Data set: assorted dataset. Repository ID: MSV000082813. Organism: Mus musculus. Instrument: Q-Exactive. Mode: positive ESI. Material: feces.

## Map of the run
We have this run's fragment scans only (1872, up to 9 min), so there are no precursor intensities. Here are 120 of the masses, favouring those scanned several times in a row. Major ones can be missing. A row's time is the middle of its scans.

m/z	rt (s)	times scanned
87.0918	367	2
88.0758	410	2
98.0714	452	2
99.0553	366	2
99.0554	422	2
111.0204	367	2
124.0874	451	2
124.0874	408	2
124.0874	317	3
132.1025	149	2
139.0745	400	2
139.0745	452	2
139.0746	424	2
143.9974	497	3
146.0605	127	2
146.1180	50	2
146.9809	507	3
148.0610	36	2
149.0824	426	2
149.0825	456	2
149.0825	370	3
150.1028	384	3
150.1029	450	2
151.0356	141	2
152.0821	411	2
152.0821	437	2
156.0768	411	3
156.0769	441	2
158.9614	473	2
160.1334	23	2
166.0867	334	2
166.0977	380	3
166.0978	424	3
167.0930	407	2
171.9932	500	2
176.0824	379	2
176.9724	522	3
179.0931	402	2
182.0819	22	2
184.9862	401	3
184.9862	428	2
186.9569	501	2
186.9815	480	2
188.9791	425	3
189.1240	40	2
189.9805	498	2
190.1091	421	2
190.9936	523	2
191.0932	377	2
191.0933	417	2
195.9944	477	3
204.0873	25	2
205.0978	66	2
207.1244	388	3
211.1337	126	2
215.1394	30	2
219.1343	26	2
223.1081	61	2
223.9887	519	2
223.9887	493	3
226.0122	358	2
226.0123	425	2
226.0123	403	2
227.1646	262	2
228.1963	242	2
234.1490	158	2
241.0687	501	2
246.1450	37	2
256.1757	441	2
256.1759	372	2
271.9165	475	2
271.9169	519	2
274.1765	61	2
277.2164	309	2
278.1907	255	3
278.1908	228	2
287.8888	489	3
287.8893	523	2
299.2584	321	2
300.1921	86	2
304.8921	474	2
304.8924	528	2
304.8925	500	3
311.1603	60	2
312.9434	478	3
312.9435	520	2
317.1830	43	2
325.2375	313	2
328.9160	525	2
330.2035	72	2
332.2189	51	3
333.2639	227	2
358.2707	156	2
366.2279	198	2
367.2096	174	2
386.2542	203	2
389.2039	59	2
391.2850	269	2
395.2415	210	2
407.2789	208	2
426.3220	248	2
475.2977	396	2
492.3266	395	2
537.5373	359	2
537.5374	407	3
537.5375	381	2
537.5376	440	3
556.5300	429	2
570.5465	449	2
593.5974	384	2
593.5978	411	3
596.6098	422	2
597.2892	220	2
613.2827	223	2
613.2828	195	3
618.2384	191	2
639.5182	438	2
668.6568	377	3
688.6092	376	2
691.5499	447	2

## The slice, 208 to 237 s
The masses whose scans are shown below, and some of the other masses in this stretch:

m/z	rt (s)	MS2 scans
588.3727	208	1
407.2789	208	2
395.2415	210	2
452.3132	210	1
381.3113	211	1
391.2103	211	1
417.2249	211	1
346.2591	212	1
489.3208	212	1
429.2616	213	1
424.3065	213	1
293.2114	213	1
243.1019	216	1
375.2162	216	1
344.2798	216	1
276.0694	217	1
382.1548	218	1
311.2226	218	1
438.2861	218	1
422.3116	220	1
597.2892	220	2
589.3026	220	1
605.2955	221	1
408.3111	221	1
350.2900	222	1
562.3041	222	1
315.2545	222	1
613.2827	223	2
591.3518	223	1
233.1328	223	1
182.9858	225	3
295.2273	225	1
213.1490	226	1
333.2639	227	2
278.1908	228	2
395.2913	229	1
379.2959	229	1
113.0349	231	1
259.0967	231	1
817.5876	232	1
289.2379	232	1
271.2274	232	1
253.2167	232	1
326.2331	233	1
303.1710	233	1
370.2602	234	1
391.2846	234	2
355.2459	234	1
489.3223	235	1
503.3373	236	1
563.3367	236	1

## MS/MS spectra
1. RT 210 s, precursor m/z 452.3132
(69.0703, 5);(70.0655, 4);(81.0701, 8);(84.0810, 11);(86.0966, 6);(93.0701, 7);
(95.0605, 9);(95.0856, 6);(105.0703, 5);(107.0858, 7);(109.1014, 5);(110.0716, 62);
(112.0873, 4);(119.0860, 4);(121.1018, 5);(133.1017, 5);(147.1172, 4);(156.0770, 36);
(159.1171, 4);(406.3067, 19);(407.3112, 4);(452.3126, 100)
Best ion formula, uncertain: C24H42N3O5+.
Assigned peaks: 452.3126: C24H42N3O5+ (precursor); 406.3067: C23H40N3O3+; 159.1171: C12H15+; 156.0770: C6H10N3O2+; 147.1172: C11H15+; 133.1017: C10H13+; 121.1018: C9H13+; 119.0860: C9H11+; 112.0873: C5H10N3+; 110.0716: C5H8N3+; 109.1014: C8H13+; 107.0858: C8H11+; 105.0703: C8H9+; 95.0856: C7H11+; 95.0605: C5H7N2+; 93.0701: C7H9+; 86.0966: C5H12N+; 84.0810: C5H10N+; 81.0701: C6H9+; 70.0655: C4H8N+; 69.0703: C5H9+
Possible structures for C24H41N3O5 [M+H]+ (probability): O=C(O)CCCCCCCCCCCCCCCCC(=O)NC(Cc1cnc[nH]1)C(=O)O (in silico) 0.11; none of these 0.89

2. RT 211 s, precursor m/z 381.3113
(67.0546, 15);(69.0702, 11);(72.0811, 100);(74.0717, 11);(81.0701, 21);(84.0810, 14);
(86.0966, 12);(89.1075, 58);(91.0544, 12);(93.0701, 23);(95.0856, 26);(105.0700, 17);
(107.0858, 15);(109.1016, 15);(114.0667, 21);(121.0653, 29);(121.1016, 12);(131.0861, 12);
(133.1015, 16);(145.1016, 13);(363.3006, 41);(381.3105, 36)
Best ion formula, uncertain: C22H41N2O3+.
Assigned peaks: 381.3105: C22H41N2O3+ (precursor); 363.3006: C22H39N2O2+; 145.1016: C11H13+; 133.1015: C10H13+; 131.0861: C10H11+; 121.1016: C9H13+; 121.0653: C8H9O+; 109.1016: C8H13+; 107.0858: C8H11+; 105.0700: C8H9+; 95.0856: C7H11+; 93.0701: C7H9+; 91.0544: C7H7+; 89.1075: C4H13N2+; 86.0966: C5H12N+; 84.0810: C5H10N+; 81.0701: C6H9+; 72.0811: C4H10N+; 69.0702: C5H9+; 67.0546: C5H7+

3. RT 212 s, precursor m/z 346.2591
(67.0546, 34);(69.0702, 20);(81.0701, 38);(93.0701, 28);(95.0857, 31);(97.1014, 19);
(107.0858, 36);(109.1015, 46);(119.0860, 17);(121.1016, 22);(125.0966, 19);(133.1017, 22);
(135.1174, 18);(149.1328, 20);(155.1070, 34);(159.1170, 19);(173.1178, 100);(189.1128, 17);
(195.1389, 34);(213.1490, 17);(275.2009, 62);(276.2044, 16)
Likely formula C18H32O5 ([M+NH4]+, ion C18H36NO5+). Class: Fatty Acyls.
Assigned peaks: 275.2009: C18H27O2+; 213.1490: C12H21O3+; 189.1128: C9H17O4+; 173.1178: C9H17O3+; 159.1170: C12H15+; 155.1070: C9H15O2+; 149.1328: C11H17+; 135.1174: C10H15+; 133.1017: C10H13+; 125.0966: C8H13O+; 121.1016: C9H13+; 119.0860: C9H11+; 109.1015: C8H13+; 107.0858: C8H11+; 97.1014: C7H13+; 95.0857: C7H11+; 93.0701: C7H9+; 81.0701: C6H9+; 69.0702: C5H9+; 67.0546: C5H7+

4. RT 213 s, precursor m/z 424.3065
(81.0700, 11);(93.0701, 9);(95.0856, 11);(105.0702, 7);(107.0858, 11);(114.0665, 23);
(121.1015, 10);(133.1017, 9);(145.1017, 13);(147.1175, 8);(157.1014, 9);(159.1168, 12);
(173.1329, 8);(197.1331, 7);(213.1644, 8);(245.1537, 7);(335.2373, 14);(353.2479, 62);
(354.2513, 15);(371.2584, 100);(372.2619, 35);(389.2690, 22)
Likely formula C24H38O5 ([M+NH4]+, ion C24H42NO5+). Class: Steroids and steroid derivatives.
Assigned peaks: 389.2690: C24H37O4+; 371.2584: C24H35O3+; 353.2479: C24H33O2+; 335.2373: C24H31O+; 213.1644: C16H21+; 197.1331: C15H17+; 173.1329: C13H17+; 159.1168: C12H15+; 157.1014: C12H13+; 147.1175: C11H15+; 145.1017: C11H13+; 133.1017: C10H13+; 121.1015: C9H13+; 107.0858: C8H11+; 105.0702: C8H9+; 95.0856: C7H11+; 93.0701: C7H9+; 81.0700: C6H9+
Possible structures for C24H38O5 [M+NH4]+ (probability): 3-alpha-7-beta-12-keto, CC(CCC(=O)O)C1CCC2C3C(O)CC4CC(O)CCC4(C)C3CC(=O)C12C 0.37; CC(CCC(=O)O)C1CCC2C3CCC4CC(O)CC(=O)C4(C)C3CC(O)C12C 0.09; 3alpha,9alpha-Dihydroxy-11-oxo-5beta-cholan-24-oic Acid, CC(CCC(=O)O)C1CCC2C3CCC4CC(O)CCC4(C)C3(O)C(=O)CC12C 0.04; CC(CCC(=O)O)C1CCC2C3C(=O)C(O)C4CC(O)CCC4(C)C3CCC12C 0.04; none of these 0.46

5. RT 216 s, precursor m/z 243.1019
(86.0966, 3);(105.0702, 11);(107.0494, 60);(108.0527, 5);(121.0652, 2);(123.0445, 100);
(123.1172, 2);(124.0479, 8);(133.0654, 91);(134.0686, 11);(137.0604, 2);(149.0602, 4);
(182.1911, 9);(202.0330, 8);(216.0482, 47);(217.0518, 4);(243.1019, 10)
Level 2: Equol | C15H14O3 | [M+H]+ | Oc1ccc(C2COc3cc(O)ccc3C2)cc1. Belongs to Isoflavonoids.
Assigned peaks: 243.1019: C15H15O3+ (precursor); 149.0602: C9H9O2+ (piece *C1COc2cc(O)ccc2C1); 137.0604: C8H9O2+; 133.0654: C9H9O+; 123.0445: C7H7O2+; 121.0652: C8H9O+; 107.0494: C7H7O+ hydroxybenzyl; 105.0702: C8H9+

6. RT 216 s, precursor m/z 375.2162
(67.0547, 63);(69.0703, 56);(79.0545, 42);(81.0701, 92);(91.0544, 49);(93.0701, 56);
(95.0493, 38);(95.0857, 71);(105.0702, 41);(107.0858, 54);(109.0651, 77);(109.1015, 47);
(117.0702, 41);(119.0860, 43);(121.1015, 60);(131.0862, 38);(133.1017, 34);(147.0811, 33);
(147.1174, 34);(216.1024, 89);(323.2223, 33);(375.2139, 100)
Fragments with one fitting formula: 147.1174 C11H15+, 133.1017 C10H13+, 131.0862 C10H11+, 121.1015 C9H13+, 119.0860 C9H11+, 117.0702 C9H9+, 109.1015 C8H13+, 109.0651 C7H9O+, 107.0858 C8H11+, 105.0702 C8H9+, 95.0857 C7H11+, 95.0493 C6H7O+, 93.0701 C7H9+, 91.0544 C7H7+, 81.0701 C6H9+, 79.0545 C6H7+, 69.0703 C5H9+, 67.0547 C5H7+.

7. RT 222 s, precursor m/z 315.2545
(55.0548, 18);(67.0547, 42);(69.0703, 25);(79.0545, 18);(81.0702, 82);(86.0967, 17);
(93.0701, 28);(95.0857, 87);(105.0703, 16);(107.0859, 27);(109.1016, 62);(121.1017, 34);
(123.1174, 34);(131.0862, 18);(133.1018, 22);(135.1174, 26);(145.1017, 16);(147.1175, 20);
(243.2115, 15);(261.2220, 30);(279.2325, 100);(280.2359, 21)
Neutral losses: 3 H2O to 261.2220. Fragments with one fitting formula: 123.1174 C9H15+, 109.1016 C8H13+, 107.0859 C8H11+, 105.0703 C8H9+, 95.0857 C7H11+, 93.0701 C7H9+, 86.0967 C5H12N+, 81.0702 C6H9+, 79.0545 C6H7+, 69.0703 C5H9+, 67.0547 C5H7+, 55.0548 C4H7+.

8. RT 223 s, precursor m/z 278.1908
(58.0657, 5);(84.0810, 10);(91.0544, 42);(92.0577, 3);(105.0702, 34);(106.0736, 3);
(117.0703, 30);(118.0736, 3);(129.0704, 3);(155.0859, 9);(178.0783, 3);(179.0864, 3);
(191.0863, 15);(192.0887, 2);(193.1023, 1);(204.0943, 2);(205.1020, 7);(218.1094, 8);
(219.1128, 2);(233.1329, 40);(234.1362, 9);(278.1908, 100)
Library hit: Amitriptyline; C20H23N; [M+H]+; CN(C)CCC=C1c2ccccc2CCc2ccccc21. (Dibenzocycloheptenes).
Assigned peaks: 278.1908: C20H24N+ (precursor); 233.1329: C18H17+; 218.1094: C17H14+•; 205.1020: C16H13+ (piece *C=C1c2ccccc2CCc2ccccc21); 193.1023: C15H13+; 191.0863: C15H11+; 179.0864: C14H11+; 155.0859: C12H11+; 129.0704: C10H9+; 117.0703: C9H9+; 105.0702: C8H9+; 91.0544: C7H7+ benzyl/tropylium; 84.0810: C5H10N+; 58.0657: C3H8N+ dimethyliminium

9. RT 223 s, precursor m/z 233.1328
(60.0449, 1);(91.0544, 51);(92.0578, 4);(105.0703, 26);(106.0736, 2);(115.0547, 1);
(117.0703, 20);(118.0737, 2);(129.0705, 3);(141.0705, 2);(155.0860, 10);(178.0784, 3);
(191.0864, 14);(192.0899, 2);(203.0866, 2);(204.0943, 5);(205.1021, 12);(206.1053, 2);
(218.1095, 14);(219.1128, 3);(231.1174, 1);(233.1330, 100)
The ion is C18H17+.
Assigned peaks: 233.1330: C18H17+ (precursor); 218.1095: C17H14+•; 205.1021: C16H13+; 203.0866: C16H11+; 191.0864: C15H11+; 155.0860: C12H11+; 129.0705: C10H9+; 117.0703: C9H9+; 105.0703: C8H9+; 91.0544: C7H7+

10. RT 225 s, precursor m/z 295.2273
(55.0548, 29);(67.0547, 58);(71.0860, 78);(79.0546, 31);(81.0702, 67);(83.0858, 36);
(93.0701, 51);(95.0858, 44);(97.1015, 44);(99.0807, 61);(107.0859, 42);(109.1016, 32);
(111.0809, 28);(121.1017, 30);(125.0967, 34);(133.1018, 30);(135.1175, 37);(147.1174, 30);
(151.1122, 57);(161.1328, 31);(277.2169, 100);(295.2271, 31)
The ion is C18H31O3+. Class: Fatty Acyls.
Assigned peaks: 295.2271: C18H31O3+ (precursor); 277.2169: C18H29O2+; 161.1328: C12H17+; 151.1122: C10H15O+; 147.1174: C11H15+; 135.1175: C10H15+; 133.1018: C10H13+; 125.0967: C8H13O+; 121.1017: C9H13+; 111.0809: C7H11O+; 109.1016: C8H13+; 107.0859: C8H11+; 99.0807: C6H11O+; 97.1015: C7H13+; 95.0858: C7H11+; 93.0701: C7H9+; 83.0858: C6H11+; 81.0702: C6H9+; 79.0546: C6H7+; 71.0860: C5H11+; 67.0547: C5H7+; 55.0548: C4H7+

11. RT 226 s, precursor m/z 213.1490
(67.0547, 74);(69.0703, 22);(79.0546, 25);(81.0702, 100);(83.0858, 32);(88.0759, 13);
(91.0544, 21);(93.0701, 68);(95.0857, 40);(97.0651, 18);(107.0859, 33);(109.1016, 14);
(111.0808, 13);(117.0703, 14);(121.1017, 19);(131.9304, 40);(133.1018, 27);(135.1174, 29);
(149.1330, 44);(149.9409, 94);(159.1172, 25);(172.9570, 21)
The ion is C12H21O3+.
Assigned peaks: 159.1172: C12H15+; 149.1330: C11H17+; 135.1174: C10H15+; 133.1018: C10H13+; 121.1017: C9H13+; 117.0703: C9H9+; 111.0808: C7H11O+; 109.1016: C8H13+; 107.0859: C8H11+; 97.0651: C6H9O+; 95.0857: C7H11+; 93.0701: C7H9+; 91.0544: C7H7+; 83.0858: C6H11+; 81.0702: C6H9+; 79.0546: C6H7+; 69.0703: C5H9+; 67.0547: C5H7+

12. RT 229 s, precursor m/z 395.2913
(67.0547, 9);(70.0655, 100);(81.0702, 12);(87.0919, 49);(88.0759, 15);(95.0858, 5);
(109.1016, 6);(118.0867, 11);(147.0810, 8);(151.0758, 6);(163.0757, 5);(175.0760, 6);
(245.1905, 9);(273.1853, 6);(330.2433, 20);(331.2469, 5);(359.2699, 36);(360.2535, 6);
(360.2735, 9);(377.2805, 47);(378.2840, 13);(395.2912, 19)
Likely formula C22H38N2O4 ([M+H]+, ion C22H39N2O4+).
Assigned peaks: 395.2912: C22H39N2O4+ (precursor); 377.2805: C22H37N2O3+; 360.2535: C22H34NO3+; 359.2699: C22H35N2O2+; 330.2433: C21H32NO2+; 245.1905: C17H25O+; 175.0760: C11H11O2+; 163.0757: C10H11O2+; 151.0758: C9H11O2+; 147.0810: C10H11O+; 118.0867: C5H12NO2+; 109.1016: C8H13+; 95.0858: C7H11+; 88.0759: C4H10NO+; 87.0919: C4H11N2+; 81.0702: C6H9+; 70.0655: C4H8N+; 67.0547: C5H7+

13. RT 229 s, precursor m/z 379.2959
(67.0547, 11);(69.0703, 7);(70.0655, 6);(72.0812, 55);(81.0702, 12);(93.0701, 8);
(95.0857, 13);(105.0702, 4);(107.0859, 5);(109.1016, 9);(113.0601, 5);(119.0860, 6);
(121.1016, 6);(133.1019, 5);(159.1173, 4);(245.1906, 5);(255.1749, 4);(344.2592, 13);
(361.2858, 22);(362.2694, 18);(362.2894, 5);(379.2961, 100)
Likely formula C22H38N2O3 ([M+H]+, ion C22H39N2O3+).
Assigned peaks: 379.2961: C22H39N2O3+ (precursor); 362.2694: C22H36NO3+; 361.2858: C22H37N2O2+; 344.2592: C22H34NO2+; 245.1906: C17H25O+; 159.1173: C12H15+; 133.1019: C10H13+; 121.1016: C9H13+; 119.0860: C9H11+; 113.0601: C6H9O2+; 109.1016: C8H13+; 107.0859: C8H11+; 105.0702: C8H9+; 95.0857: C7H11+; 93.0701: C7H9+; 81.0702: C6H9+; 72.0812: C4H10N+; 70.0655: C4H8N+; 69.0703: C5H9+; 67.0547: C5H7+

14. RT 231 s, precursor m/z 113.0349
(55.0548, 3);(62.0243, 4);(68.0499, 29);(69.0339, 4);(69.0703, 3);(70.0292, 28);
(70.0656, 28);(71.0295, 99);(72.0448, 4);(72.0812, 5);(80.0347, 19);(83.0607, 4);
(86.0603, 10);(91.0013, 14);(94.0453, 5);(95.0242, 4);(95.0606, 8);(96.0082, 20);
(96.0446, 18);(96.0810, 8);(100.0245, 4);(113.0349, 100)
The ion is C4H5N2O2+. Some main peaks are unassigned, so the spectrum may be mixed.

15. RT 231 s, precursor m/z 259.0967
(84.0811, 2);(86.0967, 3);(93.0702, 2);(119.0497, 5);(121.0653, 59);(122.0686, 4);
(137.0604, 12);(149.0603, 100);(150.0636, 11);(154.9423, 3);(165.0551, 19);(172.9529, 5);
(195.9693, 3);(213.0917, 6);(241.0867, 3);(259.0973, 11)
C15H14O4, seen as [M+H]+; assigned to O-Desmethylangolensin, CC(C(=O)c1ccc(O)cc1O)c1ccc(O)cc1. Class: Stilbenes.
Assigned peaks: 259.0973: C15H15O4+ (precursor); 213.0917: C14H13O2+; 165.0551: C9H9O3+ (piece *C(C)C(=O)c1ccc(O)cc1O); 149.0603: C9H9O2+ (piece *C(=O)C(C)c1ccc(O)cc1); 137.0604: C8H9O2+; 121.0653: C8H9O+ (piece *C(C)c1ccc(O)cc1); 119.0497: C8H7O+
Possible structures for C15H14O4 [M+H]+ (probability): O-Desmethylangolensin, CC(C(=O)c1ccc(O)cc1O)c1ccc(O)cc1 0.97; none of these 0.03

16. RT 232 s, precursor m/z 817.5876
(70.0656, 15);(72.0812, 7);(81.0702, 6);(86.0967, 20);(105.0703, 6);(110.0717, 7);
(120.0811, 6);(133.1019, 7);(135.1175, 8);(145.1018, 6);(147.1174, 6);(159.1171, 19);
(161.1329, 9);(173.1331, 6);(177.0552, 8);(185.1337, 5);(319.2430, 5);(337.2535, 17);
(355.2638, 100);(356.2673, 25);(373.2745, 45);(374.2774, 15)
Fragments with one fitting formula: 173.1331 C13H17+, 161.1329 C12H17+, 159.1171 C12H15+, 147.1174 C11H15+, 145.1018 C11H13+, 135.1175 C10H15+, 133.1019 C10H13+, 120.0811 C8H10N+, 110.0717 C5H8N3+, 105.0703 C8H9+, 86.0967 C5H12N+, 81.0702 C6H9+, 72.0812 C4H10N+, 70.0656 C4H8N+.

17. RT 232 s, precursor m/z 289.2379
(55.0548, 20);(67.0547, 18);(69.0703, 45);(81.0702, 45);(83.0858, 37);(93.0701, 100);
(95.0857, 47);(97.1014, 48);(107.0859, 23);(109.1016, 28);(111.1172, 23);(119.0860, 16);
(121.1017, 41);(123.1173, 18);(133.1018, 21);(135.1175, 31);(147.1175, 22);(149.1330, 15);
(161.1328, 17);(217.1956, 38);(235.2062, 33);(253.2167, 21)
Likely formula C16H32O4 ([M+H]+, ion C16H33O4+). Class: Fatty Acyls.
Assigned peaks: 253.2167: C16H29O2+; 235.2062: C16H27O+; 217.1956: C16H25+; 149.1330: C11H17+; 147.1175: C11H15+; 135.1175: C10H15+; 133.1018: C10H13+; 123.1173: C9H15+; 121.1017: C9H13+; 119.0860: C9H11+; 111.1172: C8H15+; 109.1016: C8H13+; 107.0859: C8H11+; 97.1014: C7H13+; 95.0857: C7H11+; 93.0701: C7H9+; 83.0858: C6H11+; 81.0702: C6H9+; 69.0703: C5H9+; 67.0547: C5H7+; 55.0548: C4H7+
Possible structures for C16H32O4 [M+H]+ (probability): 10,16-dihydroxyhexadecanoic acid, O=C(O)CCCCCCCCC(O)CCCCCCO 0.13; 9,16-dihydroxy-palmitic acid, O=C(O)CCCCCCCC(O)CCCCCCCO 0.05; 11,16-dihydroxyhexadecanoic acid, O=C(O)CCCCCCCCCC(O)CCCCCO 0.03; none of these 0.79

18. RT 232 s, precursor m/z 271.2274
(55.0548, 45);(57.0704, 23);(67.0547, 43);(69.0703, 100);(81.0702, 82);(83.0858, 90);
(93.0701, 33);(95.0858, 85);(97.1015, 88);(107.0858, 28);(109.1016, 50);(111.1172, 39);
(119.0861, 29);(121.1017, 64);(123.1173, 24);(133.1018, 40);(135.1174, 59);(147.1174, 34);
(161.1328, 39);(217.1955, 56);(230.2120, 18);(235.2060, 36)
Comes out with scan 17, and together they fit one molecule, C16H32O4, as [M+H]+ there and [M+H-H2O]+ here. So this ion is probably C16H31O3+.
Assigned peaks: 135.1174: C10H15+; 123.1173: C9H15+; 121.1017: C9H13+; 111.1172: C8H15+; 109.1016: C8H13+; 107.0858: C8H11+; 97.1015: C7H13+; 95.0858: C7H11+; 93.0701: C7H9+; 83.0858: C6H11+; 81.0702: C6H9+; 69.0703: C5H9+; 67.0547: C5H7+; 57.0704: C4H9+; 55.0548: C4H7+

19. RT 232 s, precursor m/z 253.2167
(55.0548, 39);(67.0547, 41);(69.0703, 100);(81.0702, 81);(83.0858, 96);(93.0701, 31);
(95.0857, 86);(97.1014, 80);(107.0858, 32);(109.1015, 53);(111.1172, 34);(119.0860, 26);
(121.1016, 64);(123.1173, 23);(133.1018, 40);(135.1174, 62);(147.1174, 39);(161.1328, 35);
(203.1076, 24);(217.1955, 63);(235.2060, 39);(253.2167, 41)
Comes out with scan 17, and the two masses fit one molecule, C16H32O4, as [M+H]+ there and [M+H-2H2O]+ here. That would make the ion C16H29O2+.
Assigned peaks: 253.2167: C16H29O2+ (precursor); 235.2060: C16H27O+; 217.1955: C16H25+; 135.1174: C10H15+; 133.1018: C10H13+; 123.1173: C9H15+; 121.1016: C9H13+; 119.0860: C9H11+; 111.1172: C8H15+; 109.1015: C8H13+; 107.0858: C8H11+; 97.1014: C7H13+; 95.0857: C7H11+; 93.0701: C7H9+; 83.0858: C6H11+; 81.0702: C6H9+; 69.0703: C5H9+; 67.0547: C5H7+; 55.0548: C4H7+

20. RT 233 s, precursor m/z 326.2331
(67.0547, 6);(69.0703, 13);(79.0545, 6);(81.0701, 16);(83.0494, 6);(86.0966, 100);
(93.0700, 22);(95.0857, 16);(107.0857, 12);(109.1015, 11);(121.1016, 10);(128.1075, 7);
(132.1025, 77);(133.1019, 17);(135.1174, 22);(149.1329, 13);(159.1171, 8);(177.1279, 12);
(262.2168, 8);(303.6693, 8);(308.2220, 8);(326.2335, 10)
The ion is C18H32NO4+. Class: Carboxylic acids and derivatives.
Assigned peaks: 326.2335: C18H32NO4+ (precursor); 308.2220: C18H30NO3+; 262.2168: C17H28NO+; 177.1279: C12H17O+; 159.1171: C12H15+; 149.1329: C11H17+; 135.1174: C10H15+; 133.1019: C10H13+; 132.1025: C6H14NO2+; 128.1075: C7H14NO+; 121.1016: C9H13+; 109.1015: C8H13+; 107.0857: C8H11+; 95.0857: C7H11+; 93.0700: C7H9+; 86.0966: C5H12N+; 83.0494: C5H7O+; 81.0701: C6H9+; 79.0545: C6H7+; 69.0703: C5H9+; 67.0547: C5H7+
Possible structures for C18H31NO4 [M+H]+ (probability): N-<9,10-dihydrojasmonoyl>-(S)-isoleucine, CCCCCC1C(=O)CCC1CC(=O)NC(C(=O)O)C(C)CC 0.21; none of these 0.79

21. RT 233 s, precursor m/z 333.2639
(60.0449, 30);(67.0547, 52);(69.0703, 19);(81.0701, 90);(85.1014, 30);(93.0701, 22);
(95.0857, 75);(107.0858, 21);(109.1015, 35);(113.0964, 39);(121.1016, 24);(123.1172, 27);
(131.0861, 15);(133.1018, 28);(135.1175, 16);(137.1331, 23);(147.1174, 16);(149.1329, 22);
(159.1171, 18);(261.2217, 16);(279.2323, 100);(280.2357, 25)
Likely formula C18H36O5 ([M+H]+, ion C18H37O5+). Class: Fatty Acyls.
Assigned peaks: 279.2323: C18H31O2+; 261.2217: C18H29O+; 159.1171: C12H15+; 149.1329: C11H17+; 147.1174: C11H15+; 137.1331: C10H17+; 135.1175: C10H15+; 133.1018: C10H13+; 131.0861: C10H11+; 123.1172: C9H15+; 121.1016: C9H13+; 113.0964: C7H13O+; 109.1015: C8H13+; 107.0858: C8H11+; 95.0857: C7H11+; 93.0701: C7H9+; 85.1014: C6H13+; 81.0701: C6H9+; 69.0703: C5H9+; 67.0547: C5H7+
Possible structures for C18H36O5 [M+H]+ (probability): CCCCCC(O)C(O)CC(O)CCCCCCCCC(=O)O (in silico) 0.05; 9,10,13-trihydroxystearic acid, CCCCCC(O)CCC(O)C(O)CCCCCCCC(=O)O 0.04; 9,12,13-trihydroxyoctadecanoic acid, CCCCCC(O)C(O)CCC(O)CCCCCCCC(=O)O (in silico) 0.03; none of these 0.88

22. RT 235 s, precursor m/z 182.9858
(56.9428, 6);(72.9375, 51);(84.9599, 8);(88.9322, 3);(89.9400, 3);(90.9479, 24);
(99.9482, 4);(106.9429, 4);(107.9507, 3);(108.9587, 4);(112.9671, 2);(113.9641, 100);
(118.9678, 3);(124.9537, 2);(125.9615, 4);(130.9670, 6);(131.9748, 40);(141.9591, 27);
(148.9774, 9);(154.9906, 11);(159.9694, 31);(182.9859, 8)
Reads as inorganic or metal-containing ion.

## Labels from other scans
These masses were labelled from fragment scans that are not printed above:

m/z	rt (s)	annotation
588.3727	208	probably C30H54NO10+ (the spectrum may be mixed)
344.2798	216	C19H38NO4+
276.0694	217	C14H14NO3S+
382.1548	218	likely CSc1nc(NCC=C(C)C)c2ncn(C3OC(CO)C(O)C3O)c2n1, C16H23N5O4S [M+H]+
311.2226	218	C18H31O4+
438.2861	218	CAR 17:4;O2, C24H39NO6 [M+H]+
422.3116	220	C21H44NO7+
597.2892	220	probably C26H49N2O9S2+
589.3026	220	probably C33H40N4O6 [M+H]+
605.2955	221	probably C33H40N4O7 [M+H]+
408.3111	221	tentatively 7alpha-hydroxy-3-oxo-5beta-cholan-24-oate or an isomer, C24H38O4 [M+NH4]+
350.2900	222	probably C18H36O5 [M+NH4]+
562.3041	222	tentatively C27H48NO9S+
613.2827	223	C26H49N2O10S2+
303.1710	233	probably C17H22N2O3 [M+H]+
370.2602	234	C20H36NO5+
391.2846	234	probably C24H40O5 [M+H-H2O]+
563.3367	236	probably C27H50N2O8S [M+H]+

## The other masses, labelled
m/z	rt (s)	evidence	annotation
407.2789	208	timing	probably [M+H]+ of the molecule that gives 424.3065 (C24H38O5)
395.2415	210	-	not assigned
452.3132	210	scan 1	tentatively C24H42N3O5+
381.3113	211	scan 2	tentatively C22H41N2O3+
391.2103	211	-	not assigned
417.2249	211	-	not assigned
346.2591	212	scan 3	probably C18H32O5 [M+NH4]+
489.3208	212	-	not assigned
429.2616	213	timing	probably [M+Na]+ of the molecule that gives 424.3065 (C24H38O5)
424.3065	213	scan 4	probably C24H38O5 [M+NH4]+
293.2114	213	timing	probably [M+H-2H2O]+ of the molecule that gives 346.2591 (C18H32O5)
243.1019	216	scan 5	putatively Equol, C15H14O3 [M+H]+
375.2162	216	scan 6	not assigned
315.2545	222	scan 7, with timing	probably [M+H-H2O]+ of the molecule that gives 333.2639 (C18H36O5)
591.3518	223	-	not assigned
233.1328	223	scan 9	C18H17+
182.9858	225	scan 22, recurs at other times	probably an inorganic or metal-containing ion (perhaps background, or a peak's tail)
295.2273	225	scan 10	C18H31O3+
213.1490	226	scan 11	C12H21O3+
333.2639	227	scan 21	probably C18H36O5 [M+H]+
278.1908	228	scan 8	putatively Amitriptyline, C20H23N [M+H]+
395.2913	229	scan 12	probably C22H38N2O4 [M+H]+
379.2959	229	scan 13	probably C22H38N2O3 [M+H]+
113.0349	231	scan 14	probably C4H5N2O2+ (the spectrum may be mixed)
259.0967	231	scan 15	O-Desmethylangolensin, C15H14O4 [M+H]+
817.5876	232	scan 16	not assigned
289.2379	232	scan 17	probably C16H32O4 [M+H]+
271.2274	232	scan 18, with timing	probably [M+H-H2O]+ of the molecule that gives 289.2379 (C16H32O4)
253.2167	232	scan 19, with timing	probably [M+H-2H2O]+ of the molecule that gives 289.2379 (C16H32O4)
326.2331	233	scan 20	C18H32NO4+
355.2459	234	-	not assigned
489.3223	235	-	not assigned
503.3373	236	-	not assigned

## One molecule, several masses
- At 212 s, 2 masses probably come from one molecule, C18H32O5: 346.2591 [M+NH4]+ and 293.2114 [M+H-2H2O]+.
- At 213 s, 3 masses probably come from one molecule, C24H38O5: 424.3065 [M+NH4]+, 407.2789 [M+H]+ and 429.2616 [M+Na]+.
- At 227 s, 2 masses probably come from one molecule, C18H36O5: 333.2639 [M+H]+ and 315.2545 [M+H-H2O]+.
- At 232 s, 3 masses probably come from one molecule, C16H32O4: 289.2379 [M+H]+, 271.2274 [M+H-H2O]+ and 253.2167 [M+H-2H2O]+.